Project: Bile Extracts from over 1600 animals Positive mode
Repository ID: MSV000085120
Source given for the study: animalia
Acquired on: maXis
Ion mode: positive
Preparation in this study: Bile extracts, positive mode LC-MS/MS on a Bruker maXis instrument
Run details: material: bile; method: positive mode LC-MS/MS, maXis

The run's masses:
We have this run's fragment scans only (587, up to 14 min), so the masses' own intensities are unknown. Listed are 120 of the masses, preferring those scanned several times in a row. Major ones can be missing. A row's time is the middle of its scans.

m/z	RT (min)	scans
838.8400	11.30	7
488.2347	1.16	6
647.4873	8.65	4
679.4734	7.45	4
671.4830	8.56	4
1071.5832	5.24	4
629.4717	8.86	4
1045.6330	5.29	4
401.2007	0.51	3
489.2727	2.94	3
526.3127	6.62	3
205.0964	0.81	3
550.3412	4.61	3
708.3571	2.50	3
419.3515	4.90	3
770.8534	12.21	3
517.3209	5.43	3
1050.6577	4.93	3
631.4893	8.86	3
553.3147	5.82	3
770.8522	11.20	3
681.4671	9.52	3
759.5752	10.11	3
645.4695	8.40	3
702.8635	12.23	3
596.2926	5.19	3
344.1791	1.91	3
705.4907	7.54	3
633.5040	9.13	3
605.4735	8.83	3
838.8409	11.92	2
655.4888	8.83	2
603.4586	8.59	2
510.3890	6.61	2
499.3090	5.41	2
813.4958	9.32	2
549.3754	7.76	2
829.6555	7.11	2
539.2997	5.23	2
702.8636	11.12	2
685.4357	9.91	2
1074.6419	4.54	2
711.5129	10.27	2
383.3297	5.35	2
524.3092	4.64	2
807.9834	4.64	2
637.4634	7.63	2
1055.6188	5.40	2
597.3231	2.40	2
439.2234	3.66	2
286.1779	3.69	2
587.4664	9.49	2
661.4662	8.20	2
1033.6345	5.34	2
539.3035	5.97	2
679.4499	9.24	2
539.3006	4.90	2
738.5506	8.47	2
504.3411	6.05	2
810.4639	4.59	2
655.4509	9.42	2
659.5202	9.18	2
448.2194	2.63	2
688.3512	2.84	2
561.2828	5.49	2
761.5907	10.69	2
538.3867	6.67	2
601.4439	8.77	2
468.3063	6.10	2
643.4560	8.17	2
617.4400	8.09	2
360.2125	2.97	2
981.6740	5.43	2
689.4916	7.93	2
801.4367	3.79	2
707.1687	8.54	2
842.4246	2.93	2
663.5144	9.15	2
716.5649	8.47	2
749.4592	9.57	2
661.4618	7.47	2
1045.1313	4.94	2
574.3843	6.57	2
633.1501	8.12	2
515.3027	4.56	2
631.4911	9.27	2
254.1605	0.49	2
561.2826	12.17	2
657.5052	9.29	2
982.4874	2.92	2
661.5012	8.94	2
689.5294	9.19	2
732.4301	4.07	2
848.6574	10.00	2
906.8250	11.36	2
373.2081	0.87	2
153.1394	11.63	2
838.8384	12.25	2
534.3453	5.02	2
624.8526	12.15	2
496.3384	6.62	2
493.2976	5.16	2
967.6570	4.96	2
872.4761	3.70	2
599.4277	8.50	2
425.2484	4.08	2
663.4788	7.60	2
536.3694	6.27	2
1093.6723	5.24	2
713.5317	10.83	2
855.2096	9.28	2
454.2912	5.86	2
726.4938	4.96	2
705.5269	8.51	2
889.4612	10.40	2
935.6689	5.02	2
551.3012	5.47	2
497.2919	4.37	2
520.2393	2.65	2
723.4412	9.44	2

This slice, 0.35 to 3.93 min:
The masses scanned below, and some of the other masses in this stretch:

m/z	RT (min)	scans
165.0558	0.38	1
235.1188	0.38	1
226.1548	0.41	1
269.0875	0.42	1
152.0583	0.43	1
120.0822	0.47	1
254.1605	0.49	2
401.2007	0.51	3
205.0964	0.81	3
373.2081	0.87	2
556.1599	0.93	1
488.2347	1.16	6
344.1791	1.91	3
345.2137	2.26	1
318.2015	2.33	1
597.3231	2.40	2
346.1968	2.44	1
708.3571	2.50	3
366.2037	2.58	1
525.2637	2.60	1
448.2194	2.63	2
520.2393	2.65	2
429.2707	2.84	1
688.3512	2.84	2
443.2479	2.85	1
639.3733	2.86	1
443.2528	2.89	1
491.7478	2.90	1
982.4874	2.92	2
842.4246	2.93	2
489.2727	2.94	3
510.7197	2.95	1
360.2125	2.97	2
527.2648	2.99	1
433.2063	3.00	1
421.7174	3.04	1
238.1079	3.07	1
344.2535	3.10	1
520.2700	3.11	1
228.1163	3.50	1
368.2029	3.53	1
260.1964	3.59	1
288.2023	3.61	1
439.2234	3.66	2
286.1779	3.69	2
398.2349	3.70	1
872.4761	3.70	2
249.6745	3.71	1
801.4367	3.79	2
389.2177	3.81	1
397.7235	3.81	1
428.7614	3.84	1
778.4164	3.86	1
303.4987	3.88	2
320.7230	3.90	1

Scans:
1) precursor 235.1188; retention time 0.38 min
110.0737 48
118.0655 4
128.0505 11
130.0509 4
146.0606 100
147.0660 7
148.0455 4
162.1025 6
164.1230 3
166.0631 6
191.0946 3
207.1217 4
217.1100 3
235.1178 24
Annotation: The ion is C11H15N4O2+. Likely class: Carboxylic acids and derivatives.
Annotated peaks:
  235.1178 = precursor
  207.1217 = C10H15N4O+ loss of CO
  162.1025 = C9H12N3+ loss of C2H3NO2
  146.0606 = C9H8NO+ loss of C2H7N3O
  128.0505 = C9H6N+

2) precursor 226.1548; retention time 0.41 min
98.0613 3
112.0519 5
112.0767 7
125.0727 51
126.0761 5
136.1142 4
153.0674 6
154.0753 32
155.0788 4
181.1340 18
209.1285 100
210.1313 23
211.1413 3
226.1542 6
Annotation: Ion C11H20N3O2+, likely [M+H]+ of C11H19N3O2; structure open. This scan alone may not settle the call.
Annotated peaks:
  226.1542 = precursor
  209.1285 = C11H17N2O2+ loss of NH3
  181.1340 = C10H17N2O+ loss of CH3NO
  112.0767 = C6H10NO+

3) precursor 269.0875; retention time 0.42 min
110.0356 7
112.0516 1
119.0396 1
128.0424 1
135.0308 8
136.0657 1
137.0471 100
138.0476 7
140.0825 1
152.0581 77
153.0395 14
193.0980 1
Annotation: Likely Inosine, O=c1nc[nH]c2c1ncn2C1OC(CO)C(O)C1O (C10H12N4O5, [M+H]+). Likely class: Purine nucleosides.
Chance of each structure for C10H12N4O5 [M+H]+:
  Inosine, O=c1nc[nH]c2c1ncn2C1OC(CO)C(O)C1O (0.80)
  Allopurinol riboside, OCC1OC(n2ncc3c(O)ncnc32)C(O)C1O (0.04)
  other (0.16)
Annotated peaks:
  153.0395 = C5H5N4O2+
  135.0308 = C5H3N4O+ from *n1cnc2c(=O)nc[nH]c21
  110.0356 = C4H4N3O+

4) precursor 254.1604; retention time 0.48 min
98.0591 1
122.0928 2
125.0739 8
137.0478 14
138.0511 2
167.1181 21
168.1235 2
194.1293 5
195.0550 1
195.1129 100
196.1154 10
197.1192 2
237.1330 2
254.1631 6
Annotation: Tentatively Verpacamide A, NC(N)=NCCCC1NC(=O)C2CCCN2C1=O or a related isomer (C11H19N5O2, [M+H]+). Likely class: Carboxylic acids and derivatives.
Annotated peaks:
  254.1631 = precursor
  195.1129 = C10H15N2O2+ loss of CH5N3
  194.1293 = C10H16N3O+ loss of CH4N2O
  167.1181 = C9H15N2O+ loss of C2H5N3O

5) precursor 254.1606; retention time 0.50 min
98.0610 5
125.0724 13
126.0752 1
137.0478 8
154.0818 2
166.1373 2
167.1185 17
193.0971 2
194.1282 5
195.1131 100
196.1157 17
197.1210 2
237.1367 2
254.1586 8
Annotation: Tentatively Verpacamide A, NC(N)=NCCCC1NC(=O)C2CCCN2C1=O or a related isomer (C11H19N5O2, [M+H]+). Likely class: Carboxylic acids and derivatives.
Annotated peaks:
  254.1586 = precursor
  195.1131 = C10H15N2O2+ loss of CH5N3
  194.1282 = C10H16N3O+ loss of CH4N2O
  167.1185 = C9H15N2O+ loss of C2H5N3O
  98.0610 = C5H8NO+

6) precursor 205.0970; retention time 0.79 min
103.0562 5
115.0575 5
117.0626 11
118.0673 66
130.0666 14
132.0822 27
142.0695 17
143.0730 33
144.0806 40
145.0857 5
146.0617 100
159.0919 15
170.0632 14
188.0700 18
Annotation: The ion is C11H13N2O2+. This scan alone may not settle the call. Much of the strong signal is not assigned to this ion.

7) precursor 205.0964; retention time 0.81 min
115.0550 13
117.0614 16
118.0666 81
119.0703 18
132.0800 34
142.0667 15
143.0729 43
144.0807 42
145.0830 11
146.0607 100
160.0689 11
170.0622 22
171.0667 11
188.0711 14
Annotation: The ion is C11H13N2O2+. This scan alone may not settle the call.
Chance of each structure for C11H12N2O2 [M+H]+:
  Tryptophan, NC(Cc1c[nH]c2ccccc12)C(=O)O (0.19)
  other (0.81)
Annotated peaks:
  188.0711 = C11H10NO2+ loss of NH3
  146.0607 = C9H8NO+ loss of C2H5NO
  144.0807 = C10H10N+ loss of CH3NO2
  132.0800 = C9H10N+ loss of C2H3NO2
  115.0550 = C9H7+ loss of C2H6N2O2

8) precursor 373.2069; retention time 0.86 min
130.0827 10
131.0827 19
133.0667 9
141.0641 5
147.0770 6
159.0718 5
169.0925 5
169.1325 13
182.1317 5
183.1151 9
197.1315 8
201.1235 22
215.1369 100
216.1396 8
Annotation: Tentative composition C16H29N4O6+.
Annotated peaks:
  215.1369 = C10H19N2O3+
  201.1235 = C9H17N2O3+
  183.1151 = C14H15+
  169.1325 = C9H17N2O+
  147.0770 = C5H11N2O3+
  141.0641 = C6H9N2O2+
  131.0827 = C5H11N2O2+

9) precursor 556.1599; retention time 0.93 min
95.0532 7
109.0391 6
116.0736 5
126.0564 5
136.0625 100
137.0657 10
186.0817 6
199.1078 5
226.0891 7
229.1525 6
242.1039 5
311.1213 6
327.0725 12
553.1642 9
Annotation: Tentative composition C26H31KNO10+. Another ion of the same compound would help confirm this. Much of the strong signal is not assigned to this ion.

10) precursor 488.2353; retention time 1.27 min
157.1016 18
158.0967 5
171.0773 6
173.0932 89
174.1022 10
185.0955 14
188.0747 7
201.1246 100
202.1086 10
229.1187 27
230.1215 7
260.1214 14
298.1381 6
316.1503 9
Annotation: Low-mass fragments fit 158.0967 C11H12N+, 157.1016 C12H13+.

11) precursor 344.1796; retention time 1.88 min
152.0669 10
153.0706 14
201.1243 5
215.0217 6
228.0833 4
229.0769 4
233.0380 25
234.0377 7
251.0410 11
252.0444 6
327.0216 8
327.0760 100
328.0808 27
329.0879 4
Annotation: Tentative composition C15H26N3O6+. This scan alone may not settle the call. Much of the strong signal is not assigned to this ion.

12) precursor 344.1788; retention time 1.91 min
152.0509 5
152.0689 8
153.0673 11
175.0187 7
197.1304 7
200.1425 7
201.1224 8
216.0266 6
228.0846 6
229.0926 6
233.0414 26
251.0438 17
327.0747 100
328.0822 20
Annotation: Tentative composition C15H26N3O6+. This scan alone may not settle the call. Much of the strong signal is not assigned to this ion.

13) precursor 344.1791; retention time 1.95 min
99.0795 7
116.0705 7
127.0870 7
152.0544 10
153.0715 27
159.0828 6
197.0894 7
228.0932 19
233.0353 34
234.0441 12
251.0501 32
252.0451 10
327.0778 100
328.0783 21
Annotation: Tentative composition C15H26N3O6+. This scan alone may not settle the call. Much of the strong signal is not assigned to this ion.

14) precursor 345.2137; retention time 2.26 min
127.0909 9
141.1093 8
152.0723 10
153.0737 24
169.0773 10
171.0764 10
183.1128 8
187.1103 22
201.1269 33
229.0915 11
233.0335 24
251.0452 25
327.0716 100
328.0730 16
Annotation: The ion is C15H29N4O5+. This scan alone may not settle the call. Much of the strong signal is not assigned to this ion.

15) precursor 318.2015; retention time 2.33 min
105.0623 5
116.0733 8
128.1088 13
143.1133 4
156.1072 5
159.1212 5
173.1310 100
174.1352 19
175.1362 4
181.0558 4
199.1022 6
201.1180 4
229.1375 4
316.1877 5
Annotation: Ion C14H28N3O5+, likely [M+H]+ of C14H27N3O5; structure open. Likely class: Carboxylic acids and derivatives.
Chance of each structure for C14H27N3O5 [M+H]+:
  Ser-Leu-Val, CC(C)CC(NC(=O)C(N)CO)C(=O)NC(C(=O)O)C(C)C (0.23)
  Ser-Ile-Val, CCC(C)C(NC(=O)C(N)CO)C(=O)NC(C(=O)O)C(C)C (0.04)
  other (0.73)
Annotated peaks:
  173.1310 = C13H17+

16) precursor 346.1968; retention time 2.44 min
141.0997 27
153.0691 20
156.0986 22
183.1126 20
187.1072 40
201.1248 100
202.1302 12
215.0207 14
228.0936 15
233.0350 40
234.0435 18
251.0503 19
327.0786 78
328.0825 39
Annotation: Tentative composition C15H28N3O6+. This scan alone may not settle the call. Much of the strong signal is not assigned to this ion.

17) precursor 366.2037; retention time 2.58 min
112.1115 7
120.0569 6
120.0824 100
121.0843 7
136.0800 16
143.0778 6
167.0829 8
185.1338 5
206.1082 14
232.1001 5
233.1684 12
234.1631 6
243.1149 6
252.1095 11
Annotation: Tentative composition C18H28N3O5+. This scan alone may not settle the call. Much of the strong signal is not assigned to this ion.

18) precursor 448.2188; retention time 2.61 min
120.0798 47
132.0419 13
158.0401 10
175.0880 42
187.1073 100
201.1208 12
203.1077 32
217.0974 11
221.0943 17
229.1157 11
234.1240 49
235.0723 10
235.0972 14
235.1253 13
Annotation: Not annotated.

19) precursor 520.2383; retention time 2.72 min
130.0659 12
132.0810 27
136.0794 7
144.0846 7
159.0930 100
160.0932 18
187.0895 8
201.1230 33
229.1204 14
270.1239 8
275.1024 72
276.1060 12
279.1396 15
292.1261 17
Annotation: Low-mass fragments fit 132.0810 C9H10N+, 130.0659 C9H8N+.

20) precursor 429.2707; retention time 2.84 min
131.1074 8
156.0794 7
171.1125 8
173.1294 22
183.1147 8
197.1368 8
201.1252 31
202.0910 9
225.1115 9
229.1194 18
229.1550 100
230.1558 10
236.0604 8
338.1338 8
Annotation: Ion C20H37N4O6+, likely [M+H]+ of C20H36N4O6; structure open. This scan alone may not settle the call.
Annotated peaks:
  229.1550 = C11H21N2O3+
  229.1194 = C10H17N2O4+
  173.1294 = C8H17N2O2+
  171.1125 = C8H15N2O2+
  156.0794 = C11H10N+
  131.1074 = C7H15O2+

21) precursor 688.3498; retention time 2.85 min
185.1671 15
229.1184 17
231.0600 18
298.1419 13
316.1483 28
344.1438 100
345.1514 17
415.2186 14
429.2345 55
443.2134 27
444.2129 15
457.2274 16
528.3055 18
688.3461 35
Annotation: Unknown.

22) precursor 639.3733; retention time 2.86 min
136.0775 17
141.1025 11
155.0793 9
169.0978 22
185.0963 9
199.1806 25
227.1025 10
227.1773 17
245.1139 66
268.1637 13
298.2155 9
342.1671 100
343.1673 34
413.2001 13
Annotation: Ion C30H51N6O9+, likely [M+H]+ of C30H50N6O9; structure open. Likely class: Polypeptides. This scan alone may not settle the call.
Annotated peaks:
  298.2155 = C20H28NO+
  227.1773 = C17H23+
  199.1806 = C11H23N2O+
  185.0963 = C13H13O+
  169.0978 = C8H13N2O2+
  141.1025 = C7H13N2O+

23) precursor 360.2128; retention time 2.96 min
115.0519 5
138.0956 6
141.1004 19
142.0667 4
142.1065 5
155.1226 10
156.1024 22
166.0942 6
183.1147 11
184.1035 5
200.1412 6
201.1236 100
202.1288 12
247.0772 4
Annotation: Ion C16H30N3O6+, likely [M+H]+ of C16H29N3O6; structure open. Likely class: Polypeptides. This scan alone may not settle the call.
Chance of each structure for C16H29N3O6 [M+H]+:
  Asp-Ile-Ile, CCC(C)C(NC(=O)C(NC(=O)C(N)CC(=O)O)C(C)CC)C(=O)O (0.10)
  Asp-Leu-Ile, CCC(C)C(NC(=O)C(CC(C)C)NC(=O)C(N)CC(=O)O)C(=O)O (0.07)
  Asp-Leu-Leu, CC(C)CC(NC(=O)C(CC(C)C)NC(=O)C(N)CC(=O)O)C(=O)O (0.07)
  Asp-Ile-Leu, CCC(C)C(NC(=O)C(N)CC(=O)O)C(=O)NC(CC(C)C)C(=O)O (0.07)
  other (0.69)
Annotated peaks:
  201.1236 = C9H17N2O3+
  183.1147 = C14H15+
  156.1024 = C8H14NO2+
  141.1004 = C7H13N2O+

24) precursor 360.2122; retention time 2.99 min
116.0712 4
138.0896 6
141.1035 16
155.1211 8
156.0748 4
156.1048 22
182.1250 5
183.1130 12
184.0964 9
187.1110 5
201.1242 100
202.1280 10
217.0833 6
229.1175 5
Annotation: Ion C16H30N3O6+, likely [M+H]+ of C16H29N3O6; structure open.
Annotated peaks:
  229.1175 = C10H17N2O4+
  217.0833 = C8H13N2O5+
  201.1242 = C9H17N2O3+
  187.1110 = C13H15O+
  184.0964 = C9H14NO3+
  183.1130 = C9H15N2O2+
  141.1035 = C7H13N2O+
  138.0896 = C8H12NO+
  116.0712 = C5H10NO2+

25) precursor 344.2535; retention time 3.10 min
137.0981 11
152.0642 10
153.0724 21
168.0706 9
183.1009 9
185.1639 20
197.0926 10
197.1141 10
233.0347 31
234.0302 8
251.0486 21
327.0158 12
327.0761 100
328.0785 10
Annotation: Tentative composition C17H34N3O4+. This scan alone may not settle the call. Much of the strong signal is not assigned to this ion.

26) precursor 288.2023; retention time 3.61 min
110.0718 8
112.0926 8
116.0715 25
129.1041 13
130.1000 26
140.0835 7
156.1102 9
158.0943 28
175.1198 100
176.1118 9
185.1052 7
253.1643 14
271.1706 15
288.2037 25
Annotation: Tentatively isoleucylarginine, CCC(C)C(N)C(=O)NC(CCCN=C(N)N)C(=O)O or a related isomer (C12H25N5O3, [M+H]+). Likely class: Carboxylic acids and derivatives.
Chance of each structure for C12H25N5O3 [M+H]+:
  isoleucylarginine, CCC(C)C(N)C(=O)NC(CCCN=C(N)N)C(=O)O (0.24)
  LR dipeptide, CC(C)CC(N)C(=O)NC(CCCN=C(N)N)C(=O)O (0.14)
  NCCCCCC(=O)NC(CCCN=C(N)N)C(=O)O (0.12)
  other (0.50)
Annotated peaks:
  288.2037 = precursor
  253.1643 = C12H21N4O2+ loss of H2O + NH3
  116.0715 = C5H10NO2+
  110.0718 = C5H8N3+

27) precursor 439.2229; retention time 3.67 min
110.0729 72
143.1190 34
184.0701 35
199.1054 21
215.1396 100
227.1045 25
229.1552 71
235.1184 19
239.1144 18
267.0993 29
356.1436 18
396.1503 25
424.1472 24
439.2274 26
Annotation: Low-mass fragments fit 143.1190 C7H15N2O+.

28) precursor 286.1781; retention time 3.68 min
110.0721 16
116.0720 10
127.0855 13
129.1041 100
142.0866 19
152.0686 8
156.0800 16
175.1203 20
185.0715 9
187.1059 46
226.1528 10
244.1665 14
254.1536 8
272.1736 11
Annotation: Mass differences fit C2H2O to 244.1665.

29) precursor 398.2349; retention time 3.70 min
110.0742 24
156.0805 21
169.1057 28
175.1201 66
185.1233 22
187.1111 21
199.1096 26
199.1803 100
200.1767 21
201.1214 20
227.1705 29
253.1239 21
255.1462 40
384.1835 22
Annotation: Low-mass fragments fit 156.0805 C11H10N+.

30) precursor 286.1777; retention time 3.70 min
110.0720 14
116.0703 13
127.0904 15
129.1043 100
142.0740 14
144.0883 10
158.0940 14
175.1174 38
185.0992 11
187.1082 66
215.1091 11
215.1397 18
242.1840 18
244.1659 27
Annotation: Mass differences fit C2H2O to 244.1659. Low-mass fragments fit 116.0703 C5H10NO2+.

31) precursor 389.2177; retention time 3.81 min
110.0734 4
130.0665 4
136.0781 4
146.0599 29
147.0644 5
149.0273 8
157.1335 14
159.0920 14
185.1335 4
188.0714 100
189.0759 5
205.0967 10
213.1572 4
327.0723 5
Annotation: Tentatively CC(C)CC(NC(=O)C(C)N)C(=O)NC(Cc1c[nH]c2ccccc12)C(=O)O or a related isomer (C20H28N4O4, [M+H]+). Likely class: Polypeptides.
Chance of each structure for C20H28N4O4 [M+H]+:
  CC(C)CC(NC(=O)C(C)N)C(=O)NC(Cc1c[nH]c2ccccc12)C(=O)O (0.31)
  CCC(C)C(NC(=O)C(C)N)C(=O)NC(Cc1c[nH]c2ccccc12)C(=O)O (0.04)
  other (0.65)
Annotated peaks:
  205.0967 = C11H13N2O2+
  188.0714 = C11H10NO2+
  159.0920 = C10H11N2+
  157.1335 = C8H17N2O+
  146.0599 = C9H8NO+

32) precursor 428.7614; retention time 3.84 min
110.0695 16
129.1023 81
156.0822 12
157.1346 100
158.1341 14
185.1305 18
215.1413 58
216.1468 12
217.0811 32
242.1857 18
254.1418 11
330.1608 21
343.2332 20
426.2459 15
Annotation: Low-mass fragments fit 157.1346 C8H17N2O+.

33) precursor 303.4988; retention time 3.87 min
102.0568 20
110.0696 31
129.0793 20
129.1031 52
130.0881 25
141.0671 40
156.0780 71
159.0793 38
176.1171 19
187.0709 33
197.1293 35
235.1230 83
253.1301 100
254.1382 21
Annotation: Unassigned.

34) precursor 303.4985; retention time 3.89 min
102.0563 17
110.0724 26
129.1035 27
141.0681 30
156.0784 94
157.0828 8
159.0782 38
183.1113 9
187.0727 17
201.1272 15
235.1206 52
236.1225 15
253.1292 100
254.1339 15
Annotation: Low-mass fragments fit 102.0563 C4H8NO2+.

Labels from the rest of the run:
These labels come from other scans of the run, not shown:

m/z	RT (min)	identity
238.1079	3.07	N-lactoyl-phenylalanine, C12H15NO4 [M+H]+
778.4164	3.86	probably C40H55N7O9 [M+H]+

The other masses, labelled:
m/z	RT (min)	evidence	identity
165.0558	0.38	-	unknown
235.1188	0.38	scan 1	C11H15N4O2+
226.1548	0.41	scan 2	probably C11H19N3O2 [M+H]+
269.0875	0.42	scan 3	likely Inosine, C10H12N4O5 [M+H]+
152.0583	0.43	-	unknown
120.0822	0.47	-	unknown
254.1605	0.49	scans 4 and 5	tentatively Verpacamide A or an isomer, C11H19N5O2 [M+H]+
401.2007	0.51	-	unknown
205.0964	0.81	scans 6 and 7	probably C11H13N2O2+ (the spectrum may be mixed)
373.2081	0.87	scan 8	tentatively C16H29N4O6+
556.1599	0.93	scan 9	tentatively C26H31KNO10+ (the spectrum may be mixed)
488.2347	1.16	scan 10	unknown
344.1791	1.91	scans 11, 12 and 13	tentatively C15H26N3O6+ (the spectrum may be mixed)
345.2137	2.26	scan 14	probably C15H29N4O5+ (the spectrum may be mixed)
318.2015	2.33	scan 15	probably C14H27N3O5 [M+H]+
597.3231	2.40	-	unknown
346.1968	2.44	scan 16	tentatively C15H28N3O6+ (the spectrum may be mixed)
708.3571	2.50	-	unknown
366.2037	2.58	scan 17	tentatively C18H28N3O5+ (the spectrum may be mixed)
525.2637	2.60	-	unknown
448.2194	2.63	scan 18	unknown
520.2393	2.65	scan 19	unknown
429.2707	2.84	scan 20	probably C20H36N4O6 [M+H]+
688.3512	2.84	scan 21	unknown
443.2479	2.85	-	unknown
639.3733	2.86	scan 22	probably C30H50N6O9 [M+H]+
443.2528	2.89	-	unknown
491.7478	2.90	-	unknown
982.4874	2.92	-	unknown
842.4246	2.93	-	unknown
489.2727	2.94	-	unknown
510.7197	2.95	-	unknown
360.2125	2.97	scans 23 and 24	probably C16H29N3O6 [M+H]+
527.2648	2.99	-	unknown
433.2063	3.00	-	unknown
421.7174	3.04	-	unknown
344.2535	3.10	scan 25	tentatively C17H34N3O4+ (the spectrum may be mixed)
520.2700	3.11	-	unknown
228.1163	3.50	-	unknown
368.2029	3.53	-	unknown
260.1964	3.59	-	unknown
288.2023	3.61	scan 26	tentatively isoleucylarginine or an isomer, C12H25N5O3 [M+H]+
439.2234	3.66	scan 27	unknown
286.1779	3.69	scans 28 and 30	unknown
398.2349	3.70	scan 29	unknown
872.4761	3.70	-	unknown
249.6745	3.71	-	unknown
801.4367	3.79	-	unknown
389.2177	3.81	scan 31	tentatively CC(C)CC(NC(=O)C(C)N)C(=O)NC(Cc1c[nH]c2ccccc12)C(=O)O or an isomer, C20H28N4O4 [M+H]+
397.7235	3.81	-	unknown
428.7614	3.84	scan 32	unknown
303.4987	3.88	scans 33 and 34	unknown
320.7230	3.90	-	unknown